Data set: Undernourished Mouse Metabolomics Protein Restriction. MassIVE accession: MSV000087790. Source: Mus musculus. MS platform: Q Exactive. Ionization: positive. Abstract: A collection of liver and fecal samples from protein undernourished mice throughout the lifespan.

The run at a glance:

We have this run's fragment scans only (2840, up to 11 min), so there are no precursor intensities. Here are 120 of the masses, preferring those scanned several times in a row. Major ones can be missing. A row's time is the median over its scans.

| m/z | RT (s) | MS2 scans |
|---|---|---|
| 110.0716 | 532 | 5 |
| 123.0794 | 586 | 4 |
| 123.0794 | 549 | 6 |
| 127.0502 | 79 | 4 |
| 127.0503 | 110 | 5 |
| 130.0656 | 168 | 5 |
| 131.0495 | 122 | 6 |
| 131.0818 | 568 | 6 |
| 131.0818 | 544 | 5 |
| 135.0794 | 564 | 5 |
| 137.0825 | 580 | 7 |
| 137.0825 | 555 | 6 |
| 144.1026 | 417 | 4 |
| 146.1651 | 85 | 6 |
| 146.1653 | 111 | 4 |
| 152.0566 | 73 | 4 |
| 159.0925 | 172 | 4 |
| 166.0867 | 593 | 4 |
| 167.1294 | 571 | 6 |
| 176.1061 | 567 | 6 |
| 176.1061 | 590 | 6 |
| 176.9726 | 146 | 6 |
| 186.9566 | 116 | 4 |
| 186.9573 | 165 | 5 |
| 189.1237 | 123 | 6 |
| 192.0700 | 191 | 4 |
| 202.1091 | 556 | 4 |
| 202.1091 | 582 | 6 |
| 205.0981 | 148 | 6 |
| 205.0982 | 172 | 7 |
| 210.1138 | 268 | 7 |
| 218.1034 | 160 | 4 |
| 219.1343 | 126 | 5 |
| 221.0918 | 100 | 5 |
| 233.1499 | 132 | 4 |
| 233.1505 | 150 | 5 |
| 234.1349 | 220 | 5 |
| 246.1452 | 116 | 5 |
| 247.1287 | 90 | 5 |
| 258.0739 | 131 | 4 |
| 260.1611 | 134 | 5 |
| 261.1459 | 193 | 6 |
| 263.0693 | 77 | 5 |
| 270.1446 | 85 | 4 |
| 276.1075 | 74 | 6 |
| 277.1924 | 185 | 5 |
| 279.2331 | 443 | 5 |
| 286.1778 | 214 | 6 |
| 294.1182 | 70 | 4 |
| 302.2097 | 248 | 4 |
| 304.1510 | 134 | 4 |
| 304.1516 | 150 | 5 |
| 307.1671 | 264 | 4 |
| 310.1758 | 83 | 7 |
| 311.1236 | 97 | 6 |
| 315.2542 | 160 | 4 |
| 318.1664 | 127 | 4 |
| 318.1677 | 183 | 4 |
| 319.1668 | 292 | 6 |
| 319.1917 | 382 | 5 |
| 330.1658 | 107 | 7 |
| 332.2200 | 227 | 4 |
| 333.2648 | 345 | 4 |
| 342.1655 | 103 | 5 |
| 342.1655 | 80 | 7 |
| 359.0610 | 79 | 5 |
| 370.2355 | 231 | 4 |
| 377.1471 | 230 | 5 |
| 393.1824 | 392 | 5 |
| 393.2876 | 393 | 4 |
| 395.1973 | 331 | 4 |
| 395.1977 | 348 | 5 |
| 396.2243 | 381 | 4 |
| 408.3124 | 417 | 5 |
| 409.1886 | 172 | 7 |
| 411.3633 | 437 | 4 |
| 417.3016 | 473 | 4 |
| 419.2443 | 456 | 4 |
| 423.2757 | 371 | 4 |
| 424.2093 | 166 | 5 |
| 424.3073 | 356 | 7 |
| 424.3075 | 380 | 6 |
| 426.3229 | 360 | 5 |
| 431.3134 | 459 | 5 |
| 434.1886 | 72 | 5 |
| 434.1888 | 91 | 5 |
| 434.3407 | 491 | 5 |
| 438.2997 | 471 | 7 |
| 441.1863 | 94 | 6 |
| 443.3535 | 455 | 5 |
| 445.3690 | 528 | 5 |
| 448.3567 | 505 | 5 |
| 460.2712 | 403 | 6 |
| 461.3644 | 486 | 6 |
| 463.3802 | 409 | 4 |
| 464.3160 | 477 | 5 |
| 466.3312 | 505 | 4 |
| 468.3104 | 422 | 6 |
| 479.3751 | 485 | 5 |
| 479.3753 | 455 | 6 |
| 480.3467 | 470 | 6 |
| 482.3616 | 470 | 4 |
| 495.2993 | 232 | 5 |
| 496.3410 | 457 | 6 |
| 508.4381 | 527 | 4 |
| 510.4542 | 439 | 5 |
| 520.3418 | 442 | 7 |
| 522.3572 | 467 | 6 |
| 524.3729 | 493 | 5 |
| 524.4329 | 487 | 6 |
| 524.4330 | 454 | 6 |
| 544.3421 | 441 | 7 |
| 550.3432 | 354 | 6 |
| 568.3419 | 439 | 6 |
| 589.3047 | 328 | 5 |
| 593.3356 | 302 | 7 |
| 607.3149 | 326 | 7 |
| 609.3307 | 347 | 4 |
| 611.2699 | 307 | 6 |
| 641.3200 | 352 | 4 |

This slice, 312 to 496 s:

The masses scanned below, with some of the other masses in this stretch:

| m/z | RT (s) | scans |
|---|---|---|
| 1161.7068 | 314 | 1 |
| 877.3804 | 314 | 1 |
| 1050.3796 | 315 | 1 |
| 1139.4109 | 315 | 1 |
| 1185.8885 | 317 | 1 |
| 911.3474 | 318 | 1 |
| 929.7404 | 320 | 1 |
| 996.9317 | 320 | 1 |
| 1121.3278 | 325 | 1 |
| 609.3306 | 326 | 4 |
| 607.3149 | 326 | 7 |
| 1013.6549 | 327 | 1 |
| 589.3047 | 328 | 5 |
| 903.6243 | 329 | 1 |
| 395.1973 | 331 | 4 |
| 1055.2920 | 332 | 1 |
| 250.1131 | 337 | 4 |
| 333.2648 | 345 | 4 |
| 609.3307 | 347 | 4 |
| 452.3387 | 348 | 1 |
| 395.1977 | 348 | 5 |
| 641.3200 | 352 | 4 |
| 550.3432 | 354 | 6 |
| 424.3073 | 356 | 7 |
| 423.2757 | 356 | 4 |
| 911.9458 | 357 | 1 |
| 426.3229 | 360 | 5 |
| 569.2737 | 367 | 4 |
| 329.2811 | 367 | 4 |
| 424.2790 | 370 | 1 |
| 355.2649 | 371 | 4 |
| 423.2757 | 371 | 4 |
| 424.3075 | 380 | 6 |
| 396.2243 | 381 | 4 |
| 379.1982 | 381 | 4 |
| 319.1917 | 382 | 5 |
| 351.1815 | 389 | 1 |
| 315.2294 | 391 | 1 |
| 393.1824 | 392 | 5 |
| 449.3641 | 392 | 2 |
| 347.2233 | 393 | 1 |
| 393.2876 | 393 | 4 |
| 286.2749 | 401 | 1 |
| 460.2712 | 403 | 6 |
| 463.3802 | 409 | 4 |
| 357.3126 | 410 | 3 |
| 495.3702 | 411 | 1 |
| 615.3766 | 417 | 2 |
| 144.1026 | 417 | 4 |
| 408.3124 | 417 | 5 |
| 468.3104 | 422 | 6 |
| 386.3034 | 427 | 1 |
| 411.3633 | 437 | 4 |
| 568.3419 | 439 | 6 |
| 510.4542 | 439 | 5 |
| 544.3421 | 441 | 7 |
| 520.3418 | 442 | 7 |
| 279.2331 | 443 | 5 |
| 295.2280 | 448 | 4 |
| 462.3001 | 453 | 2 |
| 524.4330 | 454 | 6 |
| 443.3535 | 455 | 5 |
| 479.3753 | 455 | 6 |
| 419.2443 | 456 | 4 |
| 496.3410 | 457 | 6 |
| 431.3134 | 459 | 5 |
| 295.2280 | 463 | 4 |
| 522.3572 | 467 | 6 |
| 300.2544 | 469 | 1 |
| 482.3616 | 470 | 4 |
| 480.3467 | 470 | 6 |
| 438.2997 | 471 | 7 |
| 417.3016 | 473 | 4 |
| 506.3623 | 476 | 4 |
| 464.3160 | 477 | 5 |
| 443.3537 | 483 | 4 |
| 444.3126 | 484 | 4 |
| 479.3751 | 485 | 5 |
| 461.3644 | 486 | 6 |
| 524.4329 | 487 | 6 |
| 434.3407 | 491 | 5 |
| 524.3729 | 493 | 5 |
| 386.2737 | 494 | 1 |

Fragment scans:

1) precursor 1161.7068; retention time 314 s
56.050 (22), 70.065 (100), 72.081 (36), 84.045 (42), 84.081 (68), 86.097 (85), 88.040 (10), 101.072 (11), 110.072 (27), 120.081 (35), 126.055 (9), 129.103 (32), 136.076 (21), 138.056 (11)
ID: Fragments with one fitting formula: 138.056 C7H8NO2+, 136.076 C8H10NO+, 129.103 C6H13N2O+, 126.055 C6H8NO2+, 120.081 C8H10N+, 101.072 C4H9N2O+, 88.040 C3H6NO2+, 86.097 C5H12N+, 84.081 C5H10N+, 84.045 C4H6NO+, 72.081 C4H10N+, 70.065 C4H8N+, 56.050 C3H6N+.

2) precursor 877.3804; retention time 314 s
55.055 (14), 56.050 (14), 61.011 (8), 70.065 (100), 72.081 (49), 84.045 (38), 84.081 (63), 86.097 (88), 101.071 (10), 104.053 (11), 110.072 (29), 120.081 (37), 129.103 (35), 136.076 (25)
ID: Fragments with one fitting formula: 136.076 C8H10NO+, 129.103 C6H13N2O+, 120.081 C8H10N+, 101.071 C4H9N2O+, 86.097 C5H12N+, 84.081 C5H10N+, 84.045 C4H6NO+, 72.081 C4H10N+, 70.065 C4H8N+, 56.050 C3H6N+, 55.055 C4H7+.

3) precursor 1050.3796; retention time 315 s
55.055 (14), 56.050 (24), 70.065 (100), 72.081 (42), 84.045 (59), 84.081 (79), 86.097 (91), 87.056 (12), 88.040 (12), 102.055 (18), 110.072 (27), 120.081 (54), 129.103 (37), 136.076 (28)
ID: Fragments with one fitting formula: 136.076 C8H10NO+, 129.103 C6H13N2O+, 120.081 C8H10N+, 102.055 C4H8NO2+, 88.040 C3H6NO2+, 87.056 C3H7N2O+, 86.097 C5H12N+, 84.081 C5H10N+, 84.045 C4H6NO+, 72.081 C4H10N+, 70.065 C4H8N+, 56.050 C3H6N+, 55.055 C4H7+.

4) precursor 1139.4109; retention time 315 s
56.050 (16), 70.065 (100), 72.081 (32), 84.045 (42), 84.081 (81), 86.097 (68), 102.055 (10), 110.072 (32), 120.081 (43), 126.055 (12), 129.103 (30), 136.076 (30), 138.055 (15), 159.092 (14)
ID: Fragments with one fitting formula: 159.092 C10H11N2+, 136.076 C8H10NO+, 129.103 C6H13N2O+, 126.055 C6H8NO2+, 120.081 C8H10N+, 102.055 C4H8NO2+, 86.097 C5H12N+, 84.081 C5H10N+, 84.045 C4H6NO+, 72.081 C4H10N+, 70.065 C4H8N+, 56.050 C3H6N+.

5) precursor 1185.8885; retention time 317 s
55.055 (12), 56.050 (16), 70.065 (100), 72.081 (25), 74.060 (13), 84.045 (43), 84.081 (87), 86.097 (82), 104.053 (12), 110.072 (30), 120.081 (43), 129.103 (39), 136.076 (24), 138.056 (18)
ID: Fragments with one fitting formula: 138.056 C7H8NO2+, 136.076 C8H10NO+, 129.103 C6H13N2O+, 120.081 C8H10N+, 86.097 C5H12N+, 84.081 C5H10N+, 84.045 C4H6NO+, 74.060 C3H8NO+, 72.081 C4H10N+, 70.065 C4H8N+, 56.050 C3H6N+, 55.055 C4H7+.

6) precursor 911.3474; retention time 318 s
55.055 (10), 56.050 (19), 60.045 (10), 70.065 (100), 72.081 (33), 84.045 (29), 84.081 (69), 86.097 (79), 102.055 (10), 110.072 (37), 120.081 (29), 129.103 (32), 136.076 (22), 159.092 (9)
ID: Fragments with one fitting formula: 159.092 C10H11N2+, 136.076 C8H10NO+, 129.103 C6H13N2O+, 120.081 C8H10N+, 102.055 C4H8NO2+, 86.097 C5H12N+, 84.081 C5H10N+, 84.045 C4H6NO+, 72.081 C4H10N+, 70.065 C4H8N+, 60.045 C2H6NO+, 56.050 C3H6N+, 55.055 C4H7+.

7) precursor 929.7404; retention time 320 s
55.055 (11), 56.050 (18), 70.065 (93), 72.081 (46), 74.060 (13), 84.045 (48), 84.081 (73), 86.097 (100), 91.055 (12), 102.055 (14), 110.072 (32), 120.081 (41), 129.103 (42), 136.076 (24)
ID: Fragments with one fitting formula: 129.103 C6H13N2O+, 120.081 C8H10N+, 110.072 C5H8N3+, 102.055 C4H8NO2+, 91.055 C7H7+, 86.097 C5H12N+, 84.081 C5H10N+, 84.045 C4H6NO+, 74.060 C3H8NO+, 72.081 C4H10N+, 70.065 C4H8N+, 56.050 C3H6N+, 55.055 C4H7+.

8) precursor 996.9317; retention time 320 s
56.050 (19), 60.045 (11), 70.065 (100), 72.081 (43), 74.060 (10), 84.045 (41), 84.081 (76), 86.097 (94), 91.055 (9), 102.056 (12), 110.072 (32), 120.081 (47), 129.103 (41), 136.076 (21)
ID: Fragments with one fitting formula: 136.076 C8H10NO+, 129.103 C6H13N2O+, 120.081 C8H10N+, 102.056 C4H8NO2+, 91.055 C7H7+, 86.097 C5H12N+, 84.081 C5H10N+, 84.045 C4H6NO+, 74.060 C3H8NO+, 72.081 C4H10N+, 70.065 C4H8N+, 60.045 C2H6NO+, 56.050 C3H6N+.

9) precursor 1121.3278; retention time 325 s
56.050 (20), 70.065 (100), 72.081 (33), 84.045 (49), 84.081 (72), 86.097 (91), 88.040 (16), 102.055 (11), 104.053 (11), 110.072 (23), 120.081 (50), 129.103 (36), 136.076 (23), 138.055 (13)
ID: Fragments with one fitting formula: 136.076 C8H10NO+, 120.081 C8H10N+, 102.055 C4H8NO2+, 88.040 C3H6NO2+, 86.097 C5H12N+, 84.081 C5H10N+, 84.045 C4H6NO+, 72.081 C4H10N+, 70.065 C4H8N+, 56.050 C3H6N+.

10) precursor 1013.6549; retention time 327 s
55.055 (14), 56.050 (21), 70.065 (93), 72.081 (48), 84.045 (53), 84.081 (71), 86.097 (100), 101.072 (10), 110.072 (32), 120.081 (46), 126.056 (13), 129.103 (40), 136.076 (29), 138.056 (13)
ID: Fragments with one fitting formula: 138.056 C7H8NO2+, 136.076 C8H10NO+, 129.103 C6H13N2O+, 126.056 C6H8NO2+, 120.081 C8H10N+, 101.072 C4H9N2O+, 86.097 C5H12N+, 84.081 C5H10N+, 84.045 C4H6NO+, 72.081 C4H10N+, 70.065 C4H8N+, 56.050 C3H6N+, 55.055 C4H7+.

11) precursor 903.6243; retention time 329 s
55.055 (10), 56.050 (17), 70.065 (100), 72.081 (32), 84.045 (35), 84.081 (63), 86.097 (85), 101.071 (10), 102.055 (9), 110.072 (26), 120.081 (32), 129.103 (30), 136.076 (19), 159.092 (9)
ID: Tentative composition C48H83N6O10+. Another ion of the same compound would help confirm this.
Peaks:
- m/z 159.092 C10H11N2+
- m/z 136.076 C8H10NO+
- m/z 129.103 C6H13N2O+
- m/z 120.081 C8H10N+
- m/z 110.072 C5H8N3+
- m/z 102.055 C4H8NO2+
- m/z 101.071 C4H9N2O+
- m/z 86.097 C5H12N+
- m/z 84.081 C5H10N+
- m/z 84.045 C4H6NO+
- m/z 72.081 C4H10N+
- m/z 70.065 C4H8N+
- m/z 56.050 C3H6N+
- m/z 55.055 C4H7+

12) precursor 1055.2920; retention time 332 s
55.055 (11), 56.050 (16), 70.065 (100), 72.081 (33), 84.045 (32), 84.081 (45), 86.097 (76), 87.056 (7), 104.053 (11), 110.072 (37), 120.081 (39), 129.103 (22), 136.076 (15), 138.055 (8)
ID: Fragments with one fitting formula: 136.076 C8H10NO+, 129.103 C6H13N2O+, 120.081 C8H10N+, 110.072 C5H8N3+, 87.056 C3H7N2O+, 86.097 C5H12N+, 84.081 C5H10N+, 84.045 C4H6NO+, 72.081 C4H10N+, 70.065 C4H8N+, 56.050 C3H6N+, 55.055 C4H7+.

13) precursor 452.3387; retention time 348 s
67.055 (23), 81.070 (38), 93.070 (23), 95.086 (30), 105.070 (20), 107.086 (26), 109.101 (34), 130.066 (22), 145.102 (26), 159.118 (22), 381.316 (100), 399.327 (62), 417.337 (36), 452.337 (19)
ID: Fragments with one fitting formula: 159.118 C12H15+, 145.102 C11H13+, 130.066 C9H8N+, 109.101 C8H13+, 107.086 C8H11+, 105.070 C8H9+, 95.086 C7H11+, 93.070 C7H9+, 81.070 C6H9+, 67.055 C5H7+.

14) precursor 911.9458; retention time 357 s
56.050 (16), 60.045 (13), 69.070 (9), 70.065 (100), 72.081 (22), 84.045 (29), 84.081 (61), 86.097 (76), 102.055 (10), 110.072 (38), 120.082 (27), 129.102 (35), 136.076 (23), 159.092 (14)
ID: Fragments with one fitting formula: 159.092 C10H11N2+, 136.076 C8H10NO+, 120.082 C8H10N+, 110.072 C5H8N3+, 102.055 C4H8NO2+, 86.097 C5H12N+, 84.081 C5H10N+, 84.045 C4H6NO+, 72.081 C4H10N+, 70.065 C4H8N+, 69.070 C5H9+, 60.045 C2H6NO+, 56.050 C3H6N+.

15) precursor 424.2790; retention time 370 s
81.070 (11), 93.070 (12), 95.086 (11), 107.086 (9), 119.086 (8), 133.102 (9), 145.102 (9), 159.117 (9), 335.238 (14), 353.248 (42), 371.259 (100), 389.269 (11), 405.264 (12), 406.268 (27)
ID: Composition C24H39O6+; not identified further. The selected precursor is its M+1 isotope peak.

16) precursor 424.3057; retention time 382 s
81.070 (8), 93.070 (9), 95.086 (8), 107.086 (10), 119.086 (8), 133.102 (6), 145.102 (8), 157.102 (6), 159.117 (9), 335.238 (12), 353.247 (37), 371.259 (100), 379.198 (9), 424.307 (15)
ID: 3-Dehydrocholic acid, C24H38O5, [M+NH4]+, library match (level 2). SMILES CC(CCC(=O)O)C1CCC2C3C(O)CC4CC(=O)CCC4(C)C3CC(O)C12C.
Peaks:
- m/z 424.307 C24H42NO5+ precursor
- m/z 371.259 C24H35O3+ loss of 2 H2O + NH3
- m/z 353.247 C24H33O2+
- m/z 335.238 C24H31O+
- m/z 159.117 C12H15+
- m/z 157.102 C12H13+
- m/z 145.102 C11H13+
- m/z 133.102 C10H13+
- m/z 119.086 C9H11+
- m/z 107.086 C8H11+
- m/z 95.086 C7H11+
- m/z 93.070 C7H9+
- m/z 81.070 C6H9+

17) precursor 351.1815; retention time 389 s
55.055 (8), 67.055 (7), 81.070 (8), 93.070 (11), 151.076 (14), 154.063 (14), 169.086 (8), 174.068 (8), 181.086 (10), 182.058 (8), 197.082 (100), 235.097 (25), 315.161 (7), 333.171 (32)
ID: Ion C19H27O6+, likely [M+H]+ of C19H26O6; structure open. Likely class: Prenol lipids.
Peaks:
- m/z 333.171 C19H25O5+ loss of H2O
- m/z 315.161 C19H23O4+ loss of 2 H2O
- m/z 235.097 C13H15O4+
- m/z 197.082 C10H13O4+
- m/z 181.086 C10H13O3+
- m/z 169.086 C9H13O3+
- m/z 154.063 C8H10O3+•
- m/z 151.076 C9H11O2+
- m/z 93.070 C7H9+
- m/z 81.070 C6H9+
- m/z 67.055 C5H7+
- m/z 55.055 C4H7+

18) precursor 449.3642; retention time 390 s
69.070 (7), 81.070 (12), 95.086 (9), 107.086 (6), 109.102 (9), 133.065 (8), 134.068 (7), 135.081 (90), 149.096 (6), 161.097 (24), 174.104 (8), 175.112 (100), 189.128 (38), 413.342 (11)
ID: Tentative composition C28H49O4+.
Peaks:
- m/z 413.342 C28H45O2+ loss of 2 H2O
- m/z 189.128 C13H17O+
- m/z 175.112 C12H15O+
- m/z 161.097 C11H13O+
- m/z 149.096 C10H13O+
- m/z 135.081 C9H11O+
- m/z 133.065 C9H9O+
- m/z 109.102 C8H13+
- m/z 107.086 C8H11+
- m/z 95.086 C7H11+
- m/z 81.070 C6H9+
- m/z 69.070 C5H9+

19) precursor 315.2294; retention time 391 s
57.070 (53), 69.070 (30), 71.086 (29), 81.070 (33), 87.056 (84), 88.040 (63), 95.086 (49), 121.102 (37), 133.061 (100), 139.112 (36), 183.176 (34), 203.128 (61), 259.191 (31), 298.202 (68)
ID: Ion C16H31N2O4+, likely [M+H]+ of C16H30N2O4; structure open. Likely class: Carboxylic acids and derivatives.
Peaks:
- m/z 298.202 C16H28NO4+ loss of NH3
- m/z 259.191 C14H27O4+ loss of C2H4N2
- m/z 203.128 C10H19O4+
- m/z 183.176 C12H23O+
- m/z 139.112 C9H15O+
- m/z 133.061 C4H9N2O3+
- m/z 121.102 C9H13+
- m/z 95.086 C7H11+
- m/z 88.040 C3H6NO2+
- m/z 87.056 C3H7N2O+
- m/z 81.070 C6H9+
- m/z 71.086 C5H11+
- m/z 69.070 C5H9+
- m/z 57.070 C4H9+
Structure candidates for C16H30N2O4 [M+H]+, most likely first:
- Asn-C12:0, CCCCCCCCCCCC(=O)NC(CC(N)=O)C(=O)O: 0.16
- none of these: 0.84

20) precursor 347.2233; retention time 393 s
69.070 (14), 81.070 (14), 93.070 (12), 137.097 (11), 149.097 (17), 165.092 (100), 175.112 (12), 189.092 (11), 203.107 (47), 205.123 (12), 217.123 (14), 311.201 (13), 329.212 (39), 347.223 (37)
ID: Ion C21H31O4+, likely [M+H]+ of C21H30O4; structure open.
Peaks:
- m/z 347.223 C21H31O4+ precursor
- m/z 329.212 C21H29O3+ loss of H2O
- m/z 311.201 C21H27O2+ loss of 2 H2O
- m/z 217.123 C14H17O2+
- m/z 205.123 C13H17O2+
- m/z 203.107 C13H15O2+
- m/z 189.092 C12H13O2+
- m/z 175.112 C12H15O+
- m/z 165.092 C10H13O2+
- m/z 149.097 C10H13O+
- m/z 137.097 C9H13O+
- m/z 93.070 C7H9+
- m/z 81.070 C6H9+
- m/z 69.070 C5H9+
Structure candidates for C21H30O4 [M+H]+, most likely first:
- Cc1c(C)c2c(c(C)c1O)C=CC(C)(CCCC(C)CCC(=O)O)O2 (in silico): 0.13
- none of these: 0.87

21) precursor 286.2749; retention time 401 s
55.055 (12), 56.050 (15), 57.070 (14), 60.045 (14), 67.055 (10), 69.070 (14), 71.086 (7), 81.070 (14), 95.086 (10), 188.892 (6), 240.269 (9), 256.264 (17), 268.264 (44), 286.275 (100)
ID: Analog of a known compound (CCCCCCCCCCCCCC(=O)CN); mass difference +44.0262, +C2H4O. (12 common, 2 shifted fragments) Formula C17H35NO2, [M+H]+. The formula is firmer than the structure.
Peaks:
- m/z 286.275 C17H36NO2+ precursor
- m/z 268.264 C17H34NO+ loss of H2O
- m/z 256.264 C16H34NO+ loss of CH2O
- m/z 95.086 C7H11+
- m/z 81.070 C6H9+
- m/z 71.086 C5H11+
- m/z 69.070 C5H9+
- m/z 67.055 C5H7+
- m/z 60.045 C2H6NO+
- m/z 57.070 C4H9+
- m/z 56.050 C3H6N+
- m/z 55.055 C4H7+

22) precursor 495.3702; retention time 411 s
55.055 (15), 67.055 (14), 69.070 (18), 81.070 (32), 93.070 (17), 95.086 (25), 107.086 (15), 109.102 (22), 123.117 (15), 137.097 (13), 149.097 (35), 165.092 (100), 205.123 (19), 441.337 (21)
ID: Ion C29H51O6+, likely [M+H]+ of C29H50O6; structure open. Likely class: Prenol lipids.
Peaks:
- m/z 441.337 C29H45O3+ loss of 3 H2O
- m/z 205.123 C13H17O2+
- m/z 165.092 C10H13O2+
- m/z 149.097 C10H13O+
- m/z 137.097 C9H13O+
- m/z 123.117 C9H15+
- m/z 109.102 C8H13+
- m/z 107.086 C8H11+
- m/z 95.086 C7H11+
- m/z 93.070 C7H9+
- m/z 81.070 C6H9+
- m/z 69.070 C5H9+
- m/z 67.055 C5H7+
- m/z 55.055 C4H7+

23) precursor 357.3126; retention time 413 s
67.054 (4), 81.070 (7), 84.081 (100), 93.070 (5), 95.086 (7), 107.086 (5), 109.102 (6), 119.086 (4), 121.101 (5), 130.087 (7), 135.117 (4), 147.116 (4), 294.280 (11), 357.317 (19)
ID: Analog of FA 14:1 amide of lysine; mass difference +2.0157, +H2. (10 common, 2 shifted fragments) Ion C20H41N2O3+, neutral C20H40N2O3. The link is tentative.
Peaks:
- m/z 294.280 C19H36NO+ loss of CH5NO2
- m/z 135.117 C10H15+
- m/z 130.087 C6H12NO2+
- m/z 121.101 C9H13+
- m/z 109.102 C8H13+
- m/z 107.086 C8H11+
- m/z 95.086 C7H11+
- m/z 93.070 C7H9+
- m/z 84.081 C5H10N+
- m/z 81.070 C6H9+

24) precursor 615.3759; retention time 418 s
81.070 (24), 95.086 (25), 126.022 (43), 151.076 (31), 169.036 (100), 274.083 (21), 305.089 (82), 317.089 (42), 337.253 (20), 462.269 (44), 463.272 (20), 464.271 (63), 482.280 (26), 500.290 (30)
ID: Fragments with one fitting formula: 95.086 C7H11+, 81.070 C6H9+.

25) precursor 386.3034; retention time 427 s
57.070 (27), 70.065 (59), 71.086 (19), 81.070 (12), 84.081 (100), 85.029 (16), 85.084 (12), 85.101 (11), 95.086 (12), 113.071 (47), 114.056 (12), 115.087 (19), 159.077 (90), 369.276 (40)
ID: [M+H]+ of C20H39N3O4; a weak lead is Citrulline-C14:0, CCCCCCCCCCCCCC(=O)NC(CCCNC(N)=O)C(=O)O or something close to it. This structure is predicted, not taken from a compound database. Likely class: Carboxylic acids and derivatives.
Peaks:
- m/z 369.276 C20H37N2O4+ loss of NH3
- m/z 159.077 C6H11N2O3+
- m/z 115.087 C5H11N2O+
- m/z 114.056 C5H8NO2+
- m/z 113.071 C5H9N2O+
- m/z 95.086 C7H11+
- m/z 85.101 C6H13+
- m/z 85.029 C4H5O2+
- m/z 84.081 C5H10N+
- m/z 81.070 C6H9+
- m/z 71.086 C5H11+
- m/z 70.065 C4H8N+
- m/z 57.070 C4H9+

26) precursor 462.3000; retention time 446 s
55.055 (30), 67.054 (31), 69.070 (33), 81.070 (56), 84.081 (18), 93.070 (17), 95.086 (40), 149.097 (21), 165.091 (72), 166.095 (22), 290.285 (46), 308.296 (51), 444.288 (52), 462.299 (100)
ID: Precursor loses H2O to 444.288. Candidate ion formulas, none certain: C23H45NO6P+ 0.83; C25H40N3O5+ 0.13. Top candidate: [M+H]+ of C23H44NO6P. Assuming C23H45NO6P+: peaks explained: 444.288 C23H43NO5P+, 308.296 C20H38NO+, 290.285 C20H36N+, 165.091 C10H13O2+, 149.097 C10H13O+, 95.086 C7H11+, 93.070 C7H9+, 84.081 C5H10N+, 81.070 C6H9+, 69.070 C5H9+, 67.054 C5H7+, 55.055 C4H7+.

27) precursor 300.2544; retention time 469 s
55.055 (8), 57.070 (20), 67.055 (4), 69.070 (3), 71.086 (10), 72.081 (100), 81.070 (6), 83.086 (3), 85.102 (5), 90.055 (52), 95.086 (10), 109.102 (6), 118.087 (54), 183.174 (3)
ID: Ion C17H34NO3+, likely [M+H]+ of C17H33NO3; structure open.
Peaks:
- m/z 118.087 C5H12NO2+
- m/z 109.102 C8H13+
- m/z 95.086 C7H11+
- m/z 90.055 C3H8NO2+
- m/z 85.102 C6H13+
- m/z 81.070 C6H9+
- m/z 72.081 C4H10N+
- m/z 71.086 C5H11+
- m/z 67.055 C5H7+
- m/z 57.070 C4H9+
- m/z 55.055 C4H7+

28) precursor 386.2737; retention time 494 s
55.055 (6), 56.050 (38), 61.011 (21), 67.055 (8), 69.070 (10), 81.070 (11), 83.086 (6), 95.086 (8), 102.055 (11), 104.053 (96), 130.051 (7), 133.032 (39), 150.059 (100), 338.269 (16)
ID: Probably FA 16:1 amide of methionine, C21H39NO3S, as [M+H]+.
Peaks:
- m/z 338.269 C20H36NO3+ loss of CH4S
- m/z 150.059 C5H12NO2S+
- m/z 133.032 C5H9O2S+
- m/z 130.051 C5H8NO3+
- m/z 104.053 C4H10NS+
- m/z 102.055 C4H8NO2+
- m/z 95.086 C7H11+
- m/z 83.086 C6H11+
- m/z 81.070 C6H9+
- m/z 69.070 C5H9+
- m/z 67.055 C5H7+
- m/z 61.011 C2H5S+
- m/z 56.050 C3H6N+
- m/z 55.055 C4H7+

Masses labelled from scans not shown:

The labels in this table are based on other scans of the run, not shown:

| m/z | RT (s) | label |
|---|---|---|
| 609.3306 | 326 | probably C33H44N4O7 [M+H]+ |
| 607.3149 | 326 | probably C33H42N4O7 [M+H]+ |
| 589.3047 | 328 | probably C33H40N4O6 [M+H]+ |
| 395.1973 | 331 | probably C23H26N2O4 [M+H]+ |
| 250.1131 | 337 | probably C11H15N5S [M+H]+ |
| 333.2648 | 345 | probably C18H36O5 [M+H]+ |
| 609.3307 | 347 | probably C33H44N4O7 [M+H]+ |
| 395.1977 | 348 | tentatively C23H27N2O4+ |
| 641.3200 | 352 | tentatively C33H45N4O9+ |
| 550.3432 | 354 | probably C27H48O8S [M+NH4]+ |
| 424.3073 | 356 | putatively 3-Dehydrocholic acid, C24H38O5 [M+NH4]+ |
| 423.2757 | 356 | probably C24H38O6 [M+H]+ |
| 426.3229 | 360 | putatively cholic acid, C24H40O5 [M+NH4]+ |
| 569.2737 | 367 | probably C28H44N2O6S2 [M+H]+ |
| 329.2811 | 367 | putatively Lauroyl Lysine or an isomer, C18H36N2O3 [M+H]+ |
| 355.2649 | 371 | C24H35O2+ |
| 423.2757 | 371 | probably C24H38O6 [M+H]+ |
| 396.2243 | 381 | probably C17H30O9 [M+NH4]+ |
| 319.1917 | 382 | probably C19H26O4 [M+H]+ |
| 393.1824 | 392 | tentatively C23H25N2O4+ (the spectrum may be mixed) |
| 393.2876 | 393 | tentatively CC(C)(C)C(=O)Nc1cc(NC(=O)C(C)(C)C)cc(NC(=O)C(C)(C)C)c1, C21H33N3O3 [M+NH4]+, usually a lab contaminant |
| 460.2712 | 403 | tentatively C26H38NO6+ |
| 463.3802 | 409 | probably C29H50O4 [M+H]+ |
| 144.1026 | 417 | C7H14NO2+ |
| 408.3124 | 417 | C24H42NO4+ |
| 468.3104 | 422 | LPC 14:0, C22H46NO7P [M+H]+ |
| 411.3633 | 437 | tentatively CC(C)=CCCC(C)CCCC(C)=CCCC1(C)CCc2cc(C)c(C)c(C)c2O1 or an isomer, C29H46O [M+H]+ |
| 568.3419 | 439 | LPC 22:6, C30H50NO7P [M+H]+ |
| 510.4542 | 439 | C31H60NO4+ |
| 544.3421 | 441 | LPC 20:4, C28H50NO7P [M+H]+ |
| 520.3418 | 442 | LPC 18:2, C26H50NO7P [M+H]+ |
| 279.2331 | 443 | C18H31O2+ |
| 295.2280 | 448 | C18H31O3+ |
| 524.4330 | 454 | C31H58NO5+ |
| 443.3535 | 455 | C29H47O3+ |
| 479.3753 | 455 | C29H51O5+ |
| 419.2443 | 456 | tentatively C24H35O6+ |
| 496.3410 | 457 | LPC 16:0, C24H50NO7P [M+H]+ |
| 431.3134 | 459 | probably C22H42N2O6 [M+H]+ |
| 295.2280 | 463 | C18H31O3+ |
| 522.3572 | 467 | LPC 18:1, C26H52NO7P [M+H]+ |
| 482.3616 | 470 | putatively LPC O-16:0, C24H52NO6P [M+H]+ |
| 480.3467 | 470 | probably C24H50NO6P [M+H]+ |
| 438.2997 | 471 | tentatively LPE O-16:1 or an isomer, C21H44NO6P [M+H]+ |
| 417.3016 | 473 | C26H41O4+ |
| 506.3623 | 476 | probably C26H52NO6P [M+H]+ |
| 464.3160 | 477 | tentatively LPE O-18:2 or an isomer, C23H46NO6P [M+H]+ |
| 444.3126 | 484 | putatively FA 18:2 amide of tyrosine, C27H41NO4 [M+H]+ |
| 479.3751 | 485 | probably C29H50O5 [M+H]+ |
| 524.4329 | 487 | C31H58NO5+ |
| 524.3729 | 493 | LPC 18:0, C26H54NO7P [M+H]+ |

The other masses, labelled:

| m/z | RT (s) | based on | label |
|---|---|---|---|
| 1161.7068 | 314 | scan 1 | unlabelled |
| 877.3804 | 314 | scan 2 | unlabelled |
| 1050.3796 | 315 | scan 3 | unlabelled |
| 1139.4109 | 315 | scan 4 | unlabelled |
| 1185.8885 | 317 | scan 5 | unlabelled |
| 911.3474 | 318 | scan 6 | unlabelled |
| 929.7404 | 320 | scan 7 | unlabelled |
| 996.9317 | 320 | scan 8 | unlabelled |
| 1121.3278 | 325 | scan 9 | unlabelled |
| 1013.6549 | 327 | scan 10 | unlabelled |
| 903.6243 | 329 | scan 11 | tentatively C48H83N6O10+ |
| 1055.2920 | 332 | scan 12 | unlabelled |
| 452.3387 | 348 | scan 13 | unlabelled |
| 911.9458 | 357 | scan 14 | unlabelled |
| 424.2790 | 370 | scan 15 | perhaps an isotope peak of C24H39O6+ |
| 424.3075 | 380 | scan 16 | putatively 3-Dehydrocholic acid, C24H38O5 [M+NH4]+ |
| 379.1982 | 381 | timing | probably [M+H]+ of the molecule that gives 396.2243 (C17H30O9) |
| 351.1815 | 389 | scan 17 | probably C19H26O6 [M+H]+ |
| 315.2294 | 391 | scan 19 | probably C16H30N2O4 [M+H]+ |
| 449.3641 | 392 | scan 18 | tentatively C28H49O4+ |
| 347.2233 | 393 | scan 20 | probably C21H30O4 [M+H]+ |
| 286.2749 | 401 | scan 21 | probably C17H35NO2 [M+H]+ |
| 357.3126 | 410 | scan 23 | C20H41N2O3+ |
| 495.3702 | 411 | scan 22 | probably C29H50O6 [M+H]+ |
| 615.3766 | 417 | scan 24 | unlabelled |
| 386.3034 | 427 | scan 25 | tentatively Citrulline-C14:0 or an isomer, C20H39N3O4 [M+H]+ |
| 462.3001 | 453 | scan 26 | unlabelled |
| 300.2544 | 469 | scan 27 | probably C17H33NO3 [M+H]+ |
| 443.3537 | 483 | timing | probably [M+H-2H2O]+ of the molecule that gives 479.3751 (C29H50O5) |
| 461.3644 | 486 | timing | probably [M+H-H2O]+ of the molecule that gives 479.3751 (C29H50O5) |
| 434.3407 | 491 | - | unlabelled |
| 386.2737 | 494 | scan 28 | likely FA 16:1 amide of methionine, C21H39NO3S [M+H]+ |

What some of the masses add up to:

- At 381 s, 2 masses probably come from one molecule, C17H30O9: 396.2243 [M+NH4]+ and 379.1982 [M+H]+.
- At 485 s, 3 masses probably come from one molecule, C29H50O5: 479.3751 [M+H]+, 461.3644 [M+H-H2O]+ and 443.3537 [M+H-2H2O]+.